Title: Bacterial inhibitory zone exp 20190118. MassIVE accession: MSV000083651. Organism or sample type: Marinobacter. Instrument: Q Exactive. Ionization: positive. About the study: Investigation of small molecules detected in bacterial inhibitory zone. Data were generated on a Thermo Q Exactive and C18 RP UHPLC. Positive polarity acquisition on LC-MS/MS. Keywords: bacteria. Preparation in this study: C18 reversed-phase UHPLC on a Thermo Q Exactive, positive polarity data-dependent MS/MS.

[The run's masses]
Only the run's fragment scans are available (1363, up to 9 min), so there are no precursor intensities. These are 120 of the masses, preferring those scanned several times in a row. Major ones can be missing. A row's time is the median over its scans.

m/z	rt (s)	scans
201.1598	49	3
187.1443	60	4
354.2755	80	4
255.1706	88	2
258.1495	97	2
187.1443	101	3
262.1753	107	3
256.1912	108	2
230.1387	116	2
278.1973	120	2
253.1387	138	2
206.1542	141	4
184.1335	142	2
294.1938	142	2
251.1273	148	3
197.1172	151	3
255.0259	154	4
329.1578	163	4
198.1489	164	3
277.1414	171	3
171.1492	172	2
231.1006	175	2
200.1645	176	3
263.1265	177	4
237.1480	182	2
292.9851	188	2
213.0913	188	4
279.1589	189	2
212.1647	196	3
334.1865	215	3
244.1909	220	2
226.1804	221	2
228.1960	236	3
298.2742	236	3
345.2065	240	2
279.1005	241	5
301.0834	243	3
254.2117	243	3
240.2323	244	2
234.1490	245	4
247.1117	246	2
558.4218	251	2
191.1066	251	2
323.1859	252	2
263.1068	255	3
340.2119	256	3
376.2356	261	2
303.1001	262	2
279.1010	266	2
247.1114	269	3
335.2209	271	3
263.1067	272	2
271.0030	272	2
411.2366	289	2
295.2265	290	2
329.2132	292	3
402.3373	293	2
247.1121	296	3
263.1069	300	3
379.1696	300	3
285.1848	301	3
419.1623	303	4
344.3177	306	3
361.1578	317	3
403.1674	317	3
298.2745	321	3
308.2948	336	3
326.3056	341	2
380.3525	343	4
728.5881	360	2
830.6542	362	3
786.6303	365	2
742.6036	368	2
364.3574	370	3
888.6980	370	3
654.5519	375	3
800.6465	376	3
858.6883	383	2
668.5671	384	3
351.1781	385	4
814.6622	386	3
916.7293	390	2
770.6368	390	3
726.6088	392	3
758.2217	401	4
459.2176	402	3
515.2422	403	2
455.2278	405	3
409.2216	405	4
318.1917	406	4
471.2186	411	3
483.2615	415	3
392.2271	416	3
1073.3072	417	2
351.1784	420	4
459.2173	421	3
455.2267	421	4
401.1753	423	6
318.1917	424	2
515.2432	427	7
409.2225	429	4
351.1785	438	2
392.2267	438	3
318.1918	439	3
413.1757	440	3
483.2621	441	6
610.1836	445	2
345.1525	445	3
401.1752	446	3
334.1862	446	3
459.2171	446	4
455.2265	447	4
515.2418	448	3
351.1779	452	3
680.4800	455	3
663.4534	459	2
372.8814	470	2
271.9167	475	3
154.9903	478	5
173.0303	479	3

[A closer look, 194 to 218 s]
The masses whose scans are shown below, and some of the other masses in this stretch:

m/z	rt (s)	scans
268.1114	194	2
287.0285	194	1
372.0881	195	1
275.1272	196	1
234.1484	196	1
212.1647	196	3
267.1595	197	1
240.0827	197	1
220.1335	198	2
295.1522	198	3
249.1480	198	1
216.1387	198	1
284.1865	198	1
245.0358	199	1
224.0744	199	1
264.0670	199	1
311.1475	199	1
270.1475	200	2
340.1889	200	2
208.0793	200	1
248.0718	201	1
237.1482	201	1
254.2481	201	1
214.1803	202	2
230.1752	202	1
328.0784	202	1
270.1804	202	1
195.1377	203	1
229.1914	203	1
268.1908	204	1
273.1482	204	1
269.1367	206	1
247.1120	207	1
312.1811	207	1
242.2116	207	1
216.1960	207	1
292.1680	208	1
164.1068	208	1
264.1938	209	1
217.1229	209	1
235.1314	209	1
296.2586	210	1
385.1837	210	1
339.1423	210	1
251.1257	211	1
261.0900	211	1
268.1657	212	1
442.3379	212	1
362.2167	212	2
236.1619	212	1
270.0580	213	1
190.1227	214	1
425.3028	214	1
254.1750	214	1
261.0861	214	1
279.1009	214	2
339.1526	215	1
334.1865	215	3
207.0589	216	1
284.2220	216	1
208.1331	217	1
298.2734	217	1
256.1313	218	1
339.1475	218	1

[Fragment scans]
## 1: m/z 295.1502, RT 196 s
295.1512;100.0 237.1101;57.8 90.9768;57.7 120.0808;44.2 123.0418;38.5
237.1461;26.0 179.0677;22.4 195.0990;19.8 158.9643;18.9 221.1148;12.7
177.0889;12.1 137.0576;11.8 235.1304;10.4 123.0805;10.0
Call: Neutral losses: C2H4O2 to 235.1304.

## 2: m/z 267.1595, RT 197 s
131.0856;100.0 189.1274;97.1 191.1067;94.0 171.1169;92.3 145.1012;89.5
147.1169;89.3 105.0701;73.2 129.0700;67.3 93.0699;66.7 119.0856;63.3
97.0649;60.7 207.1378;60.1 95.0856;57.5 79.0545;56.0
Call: Tentative composition C15H23O4+. Confidence 0.80.
Peak formulas, by exact mass: 79.0545 C6H7+ | 93.0699 C7H9+ | 95.0856 C7H11+ | 97.0649 C6H9O+ | 105.0701 C8H9+ | 119.0856 C9H11+ | 129.0700 C10H9+ | 131.0856 C10H11+ | 145.1012 C11H13+ | 147.1169 C11H15+ | 171.1169 C13H15+ | 189.1274 C13H17O+ loss of C2H6O3 | 191.1067 C12H15O2+ loss of C3H8O2 | 207.1378 C13H19O2+ loss of C2H4O2

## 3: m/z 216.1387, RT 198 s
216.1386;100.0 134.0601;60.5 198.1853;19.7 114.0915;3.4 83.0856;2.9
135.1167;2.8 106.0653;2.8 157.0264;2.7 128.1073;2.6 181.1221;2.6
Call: C14H18NO+; most likely C14H17NO as [M+H]+. No structure assigned. Confidence 0.74.
Peak formulas, by exact mass: 83.0856 C6H11+ | 106.0653 C7H8N+ | 114.0915 C6H12NO+ | 128.1073 C7H14NO+ loss of C7H4 | 134.0601 C8H8NO+ loss of C6H10 | 135.1167 C10H15+ loss of C4H3NO | 216.1386 C14H18NO+ (precursor)
Candidates for C14H17NO [M+H]+, with the chance of each: 3-cyclohexyl-1H-indol-5-ol, Oc1ccc2[nH]cc(C3CCCCC3)c2c1 (8%) | 6-cyclohexyl-1,3-dihydroindol-2-one, O=C1Cc2ccc(C3CCCCC3)cc2N1 (4%) | not listed (88%)

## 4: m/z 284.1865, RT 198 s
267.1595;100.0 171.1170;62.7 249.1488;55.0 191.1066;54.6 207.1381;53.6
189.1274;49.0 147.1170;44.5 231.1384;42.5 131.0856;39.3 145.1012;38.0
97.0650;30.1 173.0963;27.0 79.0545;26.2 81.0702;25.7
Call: C15H26NO4+; most likely C15H22O4 as [M+NH4]+. No structure assigned. Confidence 0.99.
Peak formulas, by exact mass: 79.0545 C6H7+ | 81.0702 C6H9+ | 97.0650 C6H9O+ | 131.0856 C10H11+ | 145.1012 C11H13+ | 147.1170 C11H15+ | 171.1170 C13H15+ | 173.0963 C12H13O+ | 189.1274 C13H17O+ | 191.1066 C12H15O2+ | 207.1381 C13H19O2+ loss of C2H7NO2 | 231.1384 C15H19O2+ loss of 2 H2O + NH3 | 249.1488 C15H21O3+ loss of H2O + NH3 | 267.1595 C15H23O4+ loss of NH3

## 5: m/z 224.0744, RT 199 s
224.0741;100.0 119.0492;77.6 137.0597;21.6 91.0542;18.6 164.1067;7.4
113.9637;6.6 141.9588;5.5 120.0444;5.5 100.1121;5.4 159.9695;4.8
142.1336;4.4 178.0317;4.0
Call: Tentative composition C11H14NO2S+. Confidence 0.74.
Peak formulas, by exact mass: 91.0542 C7H7+ | 113.9637 C3NO2S+ | 119.0492 C8H7O+ | 120.0444 C7H6NO+ | 137.0597 C8H9O2+ loss of C3H5NS | 164.1067 C10H14NO+ loss of COS | 178.0317 C9H8NOS+ loss of C2H6O | 224.0741 C11H14NO2S+ (precursor)

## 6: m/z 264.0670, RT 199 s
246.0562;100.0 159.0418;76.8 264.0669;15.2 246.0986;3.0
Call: Neutral losses: H2O to 246.0562. Ranked ion formulas (unconfirmed): C11H15NNaO3S+ 0.17; C8H19KNO4S+ 0.08.

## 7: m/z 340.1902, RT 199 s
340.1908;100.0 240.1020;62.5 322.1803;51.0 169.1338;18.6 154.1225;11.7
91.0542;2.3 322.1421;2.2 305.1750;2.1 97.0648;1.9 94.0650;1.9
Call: Tentative composition C21H26NO3+. Confidence 0.78.
Peak formulas, by exact mass: 154.1225 C9H16NO+ | 240.1020 C15H14NO2+ | 322.1803 C21H24NO2+ loss of H2O | 340.1908 C21H26NO3+ (precursor)

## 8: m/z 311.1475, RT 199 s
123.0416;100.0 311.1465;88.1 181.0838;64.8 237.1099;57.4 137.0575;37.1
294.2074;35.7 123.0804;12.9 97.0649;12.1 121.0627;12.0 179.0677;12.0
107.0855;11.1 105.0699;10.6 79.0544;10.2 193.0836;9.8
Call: C14H24NaO6+; most likely C14H24O6 as [M+Na]+. No structure assigned. Confidence 0.82.
Peak formulas, by exact mass: 79.0544 C6H7+ | 97.0649 C6H9O+ | 105.0699 C8H9+ | 107.0855 C8H11+ | 121.0627 C6H10NaO+ | 123.0416 C5H8NaO2+ | 123.0804 C8H11O+ | 137.0575 C6H10NaO2+ | 179.0677 C8H12NaO3+ | 181.0838 C8H14NaO3+ | 193.0836 C9H14NaO3+ | 237.1099 C11H18NaO4+ loss of C3H6O2 | 311.1465 C14H24NaO6+ (precursor)

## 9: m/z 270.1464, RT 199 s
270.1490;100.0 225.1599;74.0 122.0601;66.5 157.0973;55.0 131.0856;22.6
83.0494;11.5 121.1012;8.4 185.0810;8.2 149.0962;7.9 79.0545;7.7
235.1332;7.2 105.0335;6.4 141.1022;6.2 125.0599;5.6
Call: Low-mass fragments fit 131.0856 C10H11+, 125.0599 C7H9O2+, 121.1012 C9H13+, 83.0494 C5H7O+, 79.0545 C6H7+.

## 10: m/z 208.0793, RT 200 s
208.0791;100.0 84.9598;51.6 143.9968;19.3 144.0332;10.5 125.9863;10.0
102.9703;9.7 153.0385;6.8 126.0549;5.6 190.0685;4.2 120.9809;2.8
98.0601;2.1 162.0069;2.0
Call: Tentative composition C11H14NOS+. This ion alone may not settle the call.

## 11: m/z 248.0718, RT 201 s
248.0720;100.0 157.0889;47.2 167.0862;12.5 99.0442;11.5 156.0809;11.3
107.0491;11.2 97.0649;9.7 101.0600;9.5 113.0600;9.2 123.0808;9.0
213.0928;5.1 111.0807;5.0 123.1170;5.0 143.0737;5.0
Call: Tentative composition C11H15NNaO2S+. This ion alone may not settle the call. Confidence 0.71.
Peak formulas, by exact mass: 97.0649 C6H9O+ | 99.0442 C5H7O2+ | 101.0600 C5H9O2+ | 107.0491 C7H7O+ | 111.0807 C7H11O+ | 113.0600 C6H9O2+ | 123.0808 C8H11O+ | 123.1170 C9H15+ | 143.0737 C10H9N+• | 157.0889 C11H11N+• | 248.0720 C11H15NNaO2S+ (precursor)

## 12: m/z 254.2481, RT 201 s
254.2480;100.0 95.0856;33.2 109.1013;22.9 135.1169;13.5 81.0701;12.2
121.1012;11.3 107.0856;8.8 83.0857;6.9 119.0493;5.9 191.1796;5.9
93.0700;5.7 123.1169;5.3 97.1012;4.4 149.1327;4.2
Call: Ion formula C16H32NO+; adduct and structure open. Confidence 0.99.
Peak formulas, by exact mass: 81.0701 C6H9+ | 83.0857 C6H11+ | 93.0700 C7H9+ | 95.0856 C7H11+ | 97.1012 C7H13+ | 107.0856 C8H11+ | 109.1013 C8H13+ | 121.1012 C9H13+ | 123.1169 C9H15+ | 135.1169 C10H15+ | 191.1796 C14H23+ | 254.2480 C16H32NO+ (precursor)
Candidates for C16H28O [M+NH4]+, with the chance of each: 3-methoxy-3,7,11-trimethyldodeca-1,6,10-triene, C=CC(C)(CCC=C(C)CCC=C(C)C)OC (19%) | 1-methoxy-3,7,11-trimethyldodeca-2,6,10-triene, COCC=C(C)CCC=C(C)CCC=C(C)C (5%) | not listed (76%)

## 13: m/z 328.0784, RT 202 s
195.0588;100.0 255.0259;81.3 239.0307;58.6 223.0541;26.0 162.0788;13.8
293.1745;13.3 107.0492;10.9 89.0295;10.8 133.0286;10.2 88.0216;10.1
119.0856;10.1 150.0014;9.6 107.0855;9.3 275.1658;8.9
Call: Low-mass fragments fit 119.0856 C9H11+, 107.0855 C8H11+. Ranked ion formulas (unconfirmed): C13H18N3O3S2+ 0.41.

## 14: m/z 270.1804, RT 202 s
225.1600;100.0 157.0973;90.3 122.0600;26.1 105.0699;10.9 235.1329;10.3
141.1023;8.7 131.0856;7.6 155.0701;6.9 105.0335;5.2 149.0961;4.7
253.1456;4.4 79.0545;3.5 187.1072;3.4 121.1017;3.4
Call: C13H24N3O3+; most likely C13H23N3O3 as [M+H]+. No structure assigned. Confidence 0.83.
Peak formulas, by exact mass: 105.0335 C7H5O+ | 105.0699 C8H9+ | 122.0600 C7H8NO+ | 131.0856 C10H11+ | 141.1023 C7H13N2O+ | 149.0961 C10H13O+ | 155.0701 C8H11O3+ | 157.0973 C7H13N2O2+ | 225.1600 C12H21N2O2+ loss of CH3NO

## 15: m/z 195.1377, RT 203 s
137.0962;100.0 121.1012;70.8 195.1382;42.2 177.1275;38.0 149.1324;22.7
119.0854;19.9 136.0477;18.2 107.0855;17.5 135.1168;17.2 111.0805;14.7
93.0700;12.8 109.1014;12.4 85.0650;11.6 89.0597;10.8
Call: Ion formula C12H19O2+; adduct and structure open. Confidence 1.00.
Peak formulas, by exact mass: 85.0650 C5H9O+ | 93.0700 C7H9+ | 107.0855 C8H11+ loss of C4H8O2 | 109.1014 C8H13+ loss of C4H6O2 | 111.0805 C7H11O+ loss of C5H8O | 119.0854 C9H11+ loss of C3H8O2 | 121.1012 C9H13+ loss of C3H6O2 | 135.1168 C10H15+ loss of C2H4O2 | 137.0962 C9H13O+ loss of C3H6O | 149.1324 C11H17+ loss of CH2O2 | 177.1275 C12H17O+ loss of H2O | 195.1382 C12H19O2+ (precursor)

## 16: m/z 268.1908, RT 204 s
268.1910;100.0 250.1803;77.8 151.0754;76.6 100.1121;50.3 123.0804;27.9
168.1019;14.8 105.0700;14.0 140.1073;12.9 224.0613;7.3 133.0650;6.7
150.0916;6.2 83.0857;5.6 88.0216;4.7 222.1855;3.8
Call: Ion formula C15H26NO3+; adduct and structure open. Confidence 1.00.
Peak formulas, by exact mass: 83.0857 C6H11+ | 100.1121 C6H14N+ | 105.0700 C8H9+ | 123.0804 C8H11O+ | 133.0650 C9H9O+ | 140.1073 C8H14NO+ | 150.0916 C9H12NO+ | 151.0754 C9H11O2+ | 168.1019 C9H14NO2+ | 222.1855 C14H24NO+ loss of CH2O2 | 250.1803 C15H24NO2+ loss of H2O | 268.1910 C15H26NO3+ (precursor)

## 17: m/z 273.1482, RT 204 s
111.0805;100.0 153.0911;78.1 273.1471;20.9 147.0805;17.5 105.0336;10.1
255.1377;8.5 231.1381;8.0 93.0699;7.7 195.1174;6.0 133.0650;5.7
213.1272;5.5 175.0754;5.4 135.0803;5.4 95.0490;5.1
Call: Ion formula C17H21O3+; adduct and structure open. Confidence 1.00.
Peak formulas, by exact mass: 93.0699 C7H9+ | 95.0490 C6H7O+ | 105.0336 C7H5O+ | 111.0805 C7H11O+ | 133.0650 C9H9O+ | 135.0803 C9H11O+ | 147.0805 C10H11O+ | 153.0911 C9H13O2+ | 175.0754 C11H11O2+ loss of C6H10O | 195.1174 C15H15+ loss of C2H6O3 | 213.1272 C15H17O+ loss of C2H4O2 | 231.1381 C15H19O2+ loss of C2H2O | 255.1377 C17H19O2+ loss of H2O | 273.1471 C17H21O3+ (precursor)

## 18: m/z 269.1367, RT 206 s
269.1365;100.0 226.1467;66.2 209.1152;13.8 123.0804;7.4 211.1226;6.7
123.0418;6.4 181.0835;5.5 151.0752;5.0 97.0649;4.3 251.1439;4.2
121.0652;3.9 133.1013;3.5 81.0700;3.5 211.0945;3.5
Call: Tentative composition C12H22NaO5+. This ion alone may not settle the call.

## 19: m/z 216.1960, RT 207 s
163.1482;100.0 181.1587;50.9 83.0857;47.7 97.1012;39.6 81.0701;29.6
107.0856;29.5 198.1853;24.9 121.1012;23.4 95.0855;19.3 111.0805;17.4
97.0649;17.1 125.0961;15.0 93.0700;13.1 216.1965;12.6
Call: Ion formula C12H26NO2+; adduct and structure open. Confidence 1.00.
Peak formulas, by exact mass: 81.0701 C6H9+ | 83.0857 C6H11+ | 93.0700 C7H9+ | 95.0855 C7H11+ | 97.0649 C6H9O+ | 97.1012 C7H13+ | 107.0856 C8H11+ | 111.0805 C7H11O+ | 121.1012 C9H13+ | 163.1482 C12H19+ loss of 2 H2O + NH3 | 181.1587 C12H21O+ loss of H2O + NH3 | 198.1853 C12H24NO+ loss of H2O | 216.1965 C12H26NO2+ (precursor)

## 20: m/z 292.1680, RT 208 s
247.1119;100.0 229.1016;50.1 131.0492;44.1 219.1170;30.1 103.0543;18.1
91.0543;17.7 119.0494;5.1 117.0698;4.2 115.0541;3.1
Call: Low-mass fragments fit 103.0543 C8H7+, 91.0543 C7H7+. Commonly read as 91.0543 (benzyl or tropylium), though other structures fit. Ranked ion formulas (unconfirmed): C20H22NO+ 0.23.

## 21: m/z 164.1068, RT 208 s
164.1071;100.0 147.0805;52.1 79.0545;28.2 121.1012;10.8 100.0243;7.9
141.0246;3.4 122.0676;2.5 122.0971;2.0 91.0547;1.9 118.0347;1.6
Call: Ion formula C10H14NO+; adduct and structure open. Confidence 0.97.
Peak formulas, by exact mass: 79.0545 C6H7+ loss of C4H7NO | 121.1012 C9H13+ loss of HNCO | 147.0805 C10H11O+ loss of NH3 | 164.1071 C10H14NO+ (precursor)

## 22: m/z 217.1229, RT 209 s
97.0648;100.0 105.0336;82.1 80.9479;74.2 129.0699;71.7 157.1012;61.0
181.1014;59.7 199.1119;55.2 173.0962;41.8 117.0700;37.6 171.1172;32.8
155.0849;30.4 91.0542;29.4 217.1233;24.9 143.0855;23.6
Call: Ion formula C14H17O2+; adduct and structure open. Confidence 1.00.
Peak formulas, by exact mass: 91.0542 C7H7+ | 97.0648 C6H9O+ | 105.0336 C7H5O+ | 117.0700 C9H9+ | 129.0699 C10H9+ loss of C4H8O2 | 143.0855 C11H11+ loss of C3H6O2 | 155.0849 C12H11+ loss of C2H6O2 | 157.1012 C12H13+ loss of C2H4O2 | 171.1172 C13H15+ loss of CH2O2 | 173.0962 C12H13O+ loss of C2H4O | 181.1014 C14H13+ loss of 2 H2O | 199.1119 C14H15O+ loss of H2O | 217.1233 C14H17O2+ (precursor)

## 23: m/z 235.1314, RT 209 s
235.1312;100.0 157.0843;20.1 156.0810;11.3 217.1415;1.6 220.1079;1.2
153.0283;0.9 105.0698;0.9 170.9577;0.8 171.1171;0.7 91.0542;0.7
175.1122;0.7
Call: Neutral losses: C6H6 to 157.0843. Low-mass fragments fit 156.0810 C11H10N+.

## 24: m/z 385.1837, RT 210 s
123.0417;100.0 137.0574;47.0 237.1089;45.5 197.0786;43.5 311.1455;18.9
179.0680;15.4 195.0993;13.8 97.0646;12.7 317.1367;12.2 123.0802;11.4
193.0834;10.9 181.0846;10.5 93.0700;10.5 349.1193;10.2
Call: Tentative composition C17H30NaO8+. Confidence 0.62.
Peak formulas, by exact mass: 93.0700 C7H9+ | 97.0646 C6H9O+ | 123.0417 C5H8NaO2+ | 123.0802 C8H11O+ | 137.0574 C6H10NaO2+ | 179.0680 C8H12NaO3+ | 181.0846 C8H14NaO3+ | 193.0834 C9H14NaO3+ | 195.0993 C9H16NaO3+ | 197.0786 C8H14NaO4+ | 237.1089 C11H18NaO4+ | 311.1455 C14H24NaO6+ loss of C3H6O2

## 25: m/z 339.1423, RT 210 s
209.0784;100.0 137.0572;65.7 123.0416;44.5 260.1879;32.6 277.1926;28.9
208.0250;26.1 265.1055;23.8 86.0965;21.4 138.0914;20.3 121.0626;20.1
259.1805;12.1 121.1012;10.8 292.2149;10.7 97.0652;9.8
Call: Low-mass fragments fit 121.1012 C9H13+, 97.0652 C6H9O+, 86.0965 C5H12N+. Commonly read as 86.0965 (leucine or isoleucine immonium), though other structures fit.

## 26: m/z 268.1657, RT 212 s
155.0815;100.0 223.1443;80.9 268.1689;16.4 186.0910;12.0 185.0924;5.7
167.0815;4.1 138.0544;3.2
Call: Neutral losses: CH3NO to 223.1443. Ranked ion formulas (unconfirmed): C13H22N3O3+ 0.90. Under C13H22N3O3+: fragments: 223.1443 C12H19N2O2+, 186.0910 C12H12NO+, 185.0924 C8H13N2O3+, 167.0815 C8H11N2O2+, 155.0815 C7H11N2O2+.

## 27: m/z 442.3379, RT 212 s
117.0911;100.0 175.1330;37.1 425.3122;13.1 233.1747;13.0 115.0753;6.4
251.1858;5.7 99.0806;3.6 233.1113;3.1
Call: Likely PPG (7), CC(O)COC(C)COC(C)COC(C)COC(C)COC(C)COC(C)CO (C21H44O8, [M+NH4]+). Confidence 0.76.
Peak formulas, by exact mass: 115.0753 C6H11O2+ | 117.0911 C6H13O2+ | 175.1330 C9H19O3+ | 233.1747 C12H25O4+ | 251.1858 C12H27O5+ | 425.3122 C21H45O8+ loss of NH3
Candidates for C21H44O8 [M+NH4]+, with the chance of each: PPG (7), CC(O)COC(C)COC(C)COC(C)COC(C)COC(C)COC(C)CO (76%) | CC(O)COCC(C)OCC(C)OCC(C)OCC(C)OCC(C)OCC(C)O (4%) | not listed (20%)

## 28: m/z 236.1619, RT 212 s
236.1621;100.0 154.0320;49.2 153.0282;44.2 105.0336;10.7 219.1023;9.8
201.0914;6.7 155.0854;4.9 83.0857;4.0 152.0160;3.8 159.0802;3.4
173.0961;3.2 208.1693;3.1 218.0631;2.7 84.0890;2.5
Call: Tentative composition C12H23NNaO2+. This ion alone may not settle the call.

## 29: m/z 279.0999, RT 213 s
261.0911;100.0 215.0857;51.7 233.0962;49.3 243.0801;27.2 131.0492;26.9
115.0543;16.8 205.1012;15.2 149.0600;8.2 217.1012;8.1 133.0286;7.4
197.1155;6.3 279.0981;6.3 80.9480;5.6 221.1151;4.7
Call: C18H15O3+; most likely C18H14O3 as [M+H]+. No structure assigned. Confidence 0.85.
Peak formulas, by exact mass: 115.0543 C9H7+ | 131.0492 C9H7O+ | 133.0286 C8H5O2+ | 149.0600 C9H9O2+ | 205.1012 C16H13+ loss of C2H2O3 | 215.0857 C17H11+ loss of CH2O2 + H2O | 217.1012 C17H13+ loss of CH2O3 | 233.0962 C17H13O+ loss of CH2O2 | 243.0801 C18H11O+ loss of 2 H2O | 261.0911 C18H13O2+ loss of H2O

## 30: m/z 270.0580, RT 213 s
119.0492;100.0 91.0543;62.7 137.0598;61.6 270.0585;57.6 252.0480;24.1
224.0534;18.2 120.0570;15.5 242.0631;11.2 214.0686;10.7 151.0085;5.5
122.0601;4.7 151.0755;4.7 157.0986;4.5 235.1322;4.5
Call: C15H12NO2S+; most likely C15H11NO2S as [M+H]+. No structure assigned. Confidence 0.97.
Peak formulas, by exact mass: 91.0543 C7H7+ | 119.0492 C8H7O+ | 120.0570 C8H8O+• | 214.0686 C13H12NS+ loss of C2O2 | 224.0534 C14H10NS+ loss of CH2O2 | 242.0631 C14H12NOS+ loss of CO | 252.0480 C15H10NOS+ loss of H2O | 270.0585 C15H12NO2S+ (precursor)
Candidates for C15H11NO2S [M+H]+, with the chance of each: O=C(COc1nc2ccccc2s1)c1ccccc1 (in silico) (9%) | 3-phenacyl-1,3-benzothiazol-2-one, O=C(Cn1c(=O)sc2ccccc21)c1ccccc1 (5%) | not listed (86%)

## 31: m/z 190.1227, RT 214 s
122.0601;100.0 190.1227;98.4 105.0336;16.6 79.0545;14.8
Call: Tentatively N-cyclopentylbenzamide, O=C(NC1CCCC1)c1ccccc1 (C12H15NO, [M+H]+). Confidence 0.66.
Peak formulas, by exact mass: 79.0545 C6H7+ | 105.0336 C7H5O+ loss of C5H11N | 122.0601 C7H8NO+ loss of C5H8 | 190.1227 C12H16NO+ (precursor)
Candidates for C12H15NO [M+H]+, with the chance of each: N-cyclopentylbenzamide, O=C(NC1CCCC1)c1ccccc1 (66%) | not listed (34%)

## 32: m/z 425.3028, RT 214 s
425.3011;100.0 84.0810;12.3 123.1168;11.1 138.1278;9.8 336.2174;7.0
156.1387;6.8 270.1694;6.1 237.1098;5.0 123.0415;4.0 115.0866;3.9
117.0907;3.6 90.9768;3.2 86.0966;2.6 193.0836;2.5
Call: Low-mass fragments fit 156.1387 C9H18NO+, 138.1278 C9H16N+, 123.1168 C9H15+, 115.0866 C5H11N2O+, 86.0966 C5H12N+, 84.0810 C5H10N+. Commonly read as 86.0966 (leucine or isoleucine immonium), 84.0810 (lysine or pipecolate immonium), though other structures fit.

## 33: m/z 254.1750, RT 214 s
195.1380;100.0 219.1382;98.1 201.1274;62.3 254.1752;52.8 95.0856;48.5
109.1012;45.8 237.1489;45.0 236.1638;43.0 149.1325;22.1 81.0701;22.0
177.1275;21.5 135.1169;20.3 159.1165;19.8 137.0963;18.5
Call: Ion formula C14H24NO3+; adduct and structure open. Confidence 1.00.
Peak formulas, by exact mass: 81.0701 C6H9+ | 95.0856 C7H11+ | 109.1012 C8H13+ | 135.1169 C10H15+ | 137.0963 C9H13O+ | 149.1325 C11H17+ | 159.1165 C12H15+ | 177.1275 C12H17O+ loss of C2H7NO2 | 195.1380 C12H19O2+ loss of C2H5NO | 201.1274 C14H17O+ loss of 2 H2O + NH3 | 219.1382 C14H19O2+ loss of H2O + NH3 | 236.1638 C14H22NO2+ loss of H2O | 237.1489 C14H21O3+ loss of NH3 | 254.1752 C14H24NO3+ (precursor)

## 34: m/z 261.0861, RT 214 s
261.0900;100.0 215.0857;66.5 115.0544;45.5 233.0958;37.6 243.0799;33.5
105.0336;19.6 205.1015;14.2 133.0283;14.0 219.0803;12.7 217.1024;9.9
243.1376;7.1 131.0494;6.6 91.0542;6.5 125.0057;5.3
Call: Low-mass fragments fit 115.0544 C9H7+, 91.0542 C7H7+.

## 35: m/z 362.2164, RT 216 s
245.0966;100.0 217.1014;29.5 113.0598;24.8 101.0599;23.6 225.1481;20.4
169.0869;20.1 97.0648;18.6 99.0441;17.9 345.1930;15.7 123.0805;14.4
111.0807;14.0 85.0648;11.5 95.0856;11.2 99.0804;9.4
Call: C17H32NO7+; most likely C17H28O7 as [M+NH4]+. No structure assigned. This scan alone may not settle the call. Confidence 0.88.
Peak formulas, by exact mass: 85.0648 C5H9O+ | 95.0856 C7H11+ | 97.0648 C6H9O+ | 99.0441 C5H7O2+ | 99.0804 C6H11O+ | 101.0599 C5H9O2+ | 111.0807 C7H11O+ | 113.0598 C6H9O2+ | 123.0805 C8H11O+ | 169.0869 C9H13O3+ | 225.1481 C13H21O3+ | 345.1930 C17H29O7+ loss of NH3

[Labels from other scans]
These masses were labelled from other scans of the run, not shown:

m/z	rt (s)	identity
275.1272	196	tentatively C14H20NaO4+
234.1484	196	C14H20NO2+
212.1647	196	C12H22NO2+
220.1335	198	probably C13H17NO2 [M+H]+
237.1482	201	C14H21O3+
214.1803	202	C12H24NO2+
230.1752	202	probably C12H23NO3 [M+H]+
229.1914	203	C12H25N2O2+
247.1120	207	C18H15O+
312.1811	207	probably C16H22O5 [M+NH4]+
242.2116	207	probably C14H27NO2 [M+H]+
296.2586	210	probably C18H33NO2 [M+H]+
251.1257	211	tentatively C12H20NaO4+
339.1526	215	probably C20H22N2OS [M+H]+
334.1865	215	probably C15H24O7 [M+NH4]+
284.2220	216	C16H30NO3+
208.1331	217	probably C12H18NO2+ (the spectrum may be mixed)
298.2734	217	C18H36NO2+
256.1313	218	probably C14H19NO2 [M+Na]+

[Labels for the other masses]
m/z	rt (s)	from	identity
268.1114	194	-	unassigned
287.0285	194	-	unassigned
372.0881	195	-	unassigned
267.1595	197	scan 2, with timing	probably [M+H]+ of the molecule that gives 284.1865 (C15H22O4)
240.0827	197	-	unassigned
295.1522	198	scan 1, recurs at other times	unassigned (perhaps background, or a peak's tail)
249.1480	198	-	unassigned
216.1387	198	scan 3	probably C14H17NO [M+H]+
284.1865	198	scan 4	probably C15H22O4 [M+NH4]+
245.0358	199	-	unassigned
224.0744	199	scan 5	tentatively C11H14NO2S+
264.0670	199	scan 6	unassigned
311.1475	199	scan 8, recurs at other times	probably C14H24O6 [M+Na]+ (perhaps background, or a peak's tail)
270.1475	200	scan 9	unassigned
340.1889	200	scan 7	tentatively C21H26NO3+
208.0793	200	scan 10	tentatively C11H14NOS+
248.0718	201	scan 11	tentatively C11H15NNaO2S+
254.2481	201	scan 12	C16H32NO+
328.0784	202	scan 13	unassigned
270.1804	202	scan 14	probably C13H23N3O3 [M+H]+
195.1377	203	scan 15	C12H19O2+
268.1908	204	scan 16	C15H26NO3+
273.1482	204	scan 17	C17H21O3+
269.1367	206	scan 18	tentatively C12H22NaO5+
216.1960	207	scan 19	C12H26NO2+
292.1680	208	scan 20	unassigned
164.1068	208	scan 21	C10H14NO+
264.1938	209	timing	probably [M+Na]+ of the molecule that gives 242.2116 (C14H27NO2)
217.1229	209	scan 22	C14H17O2+
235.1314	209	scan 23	unassigned
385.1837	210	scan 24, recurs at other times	tentatively C17H30NaO8+ (perhaps background, or a peak's tail)
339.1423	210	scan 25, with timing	probably [M+Na]+ of the molecule that gives 334.1865 (C15H24O7)
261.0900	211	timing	probably [M+H-H2O]+ of the molecule that gives 279.1009 (C18H14O3)
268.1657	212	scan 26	unassigned
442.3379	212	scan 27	likely PPG (7), C21H44O8 [M+NH4]+, usually a lab contaminant
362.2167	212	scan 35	probably C17H28O7 [M+NH4]+
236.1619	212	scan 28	tentatively C12H23NNaO2+
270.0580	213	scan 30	probably C15H11NO2S [M+H]+
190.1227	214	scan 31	tentatively N-cyclopentylbenzamide, C12H15NO [M+H]+
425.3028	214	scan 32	unassigned
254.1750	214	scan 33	C14H24NO3+
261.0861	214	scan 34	unassigned
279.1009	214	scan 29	probably C18H14O3 [M+H]+
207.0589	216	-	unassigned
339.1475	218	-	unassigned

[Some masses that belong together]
- At 198 s, 2 masses probably come from one molecule, C15H22O4: 284.1865 [M+NH4]+ and 267.1595 [M+H]+.
- At 207 s, 2 masses probably come from one molecule, C14H27NO2: 242.2116 [M+H]+ and 264.1938 [M+Na]+.
- At 214 s, 2 masses probably come from one molecule, C18H14O3: 279.1009 [M+H]+ and 261.0900 [M+H-H2O]+.
- At 215 s, 2 masses probably come from one molecule, C15H24O7: 334.1865 [M+NH4]+ and 339.1423 [M+Na]+.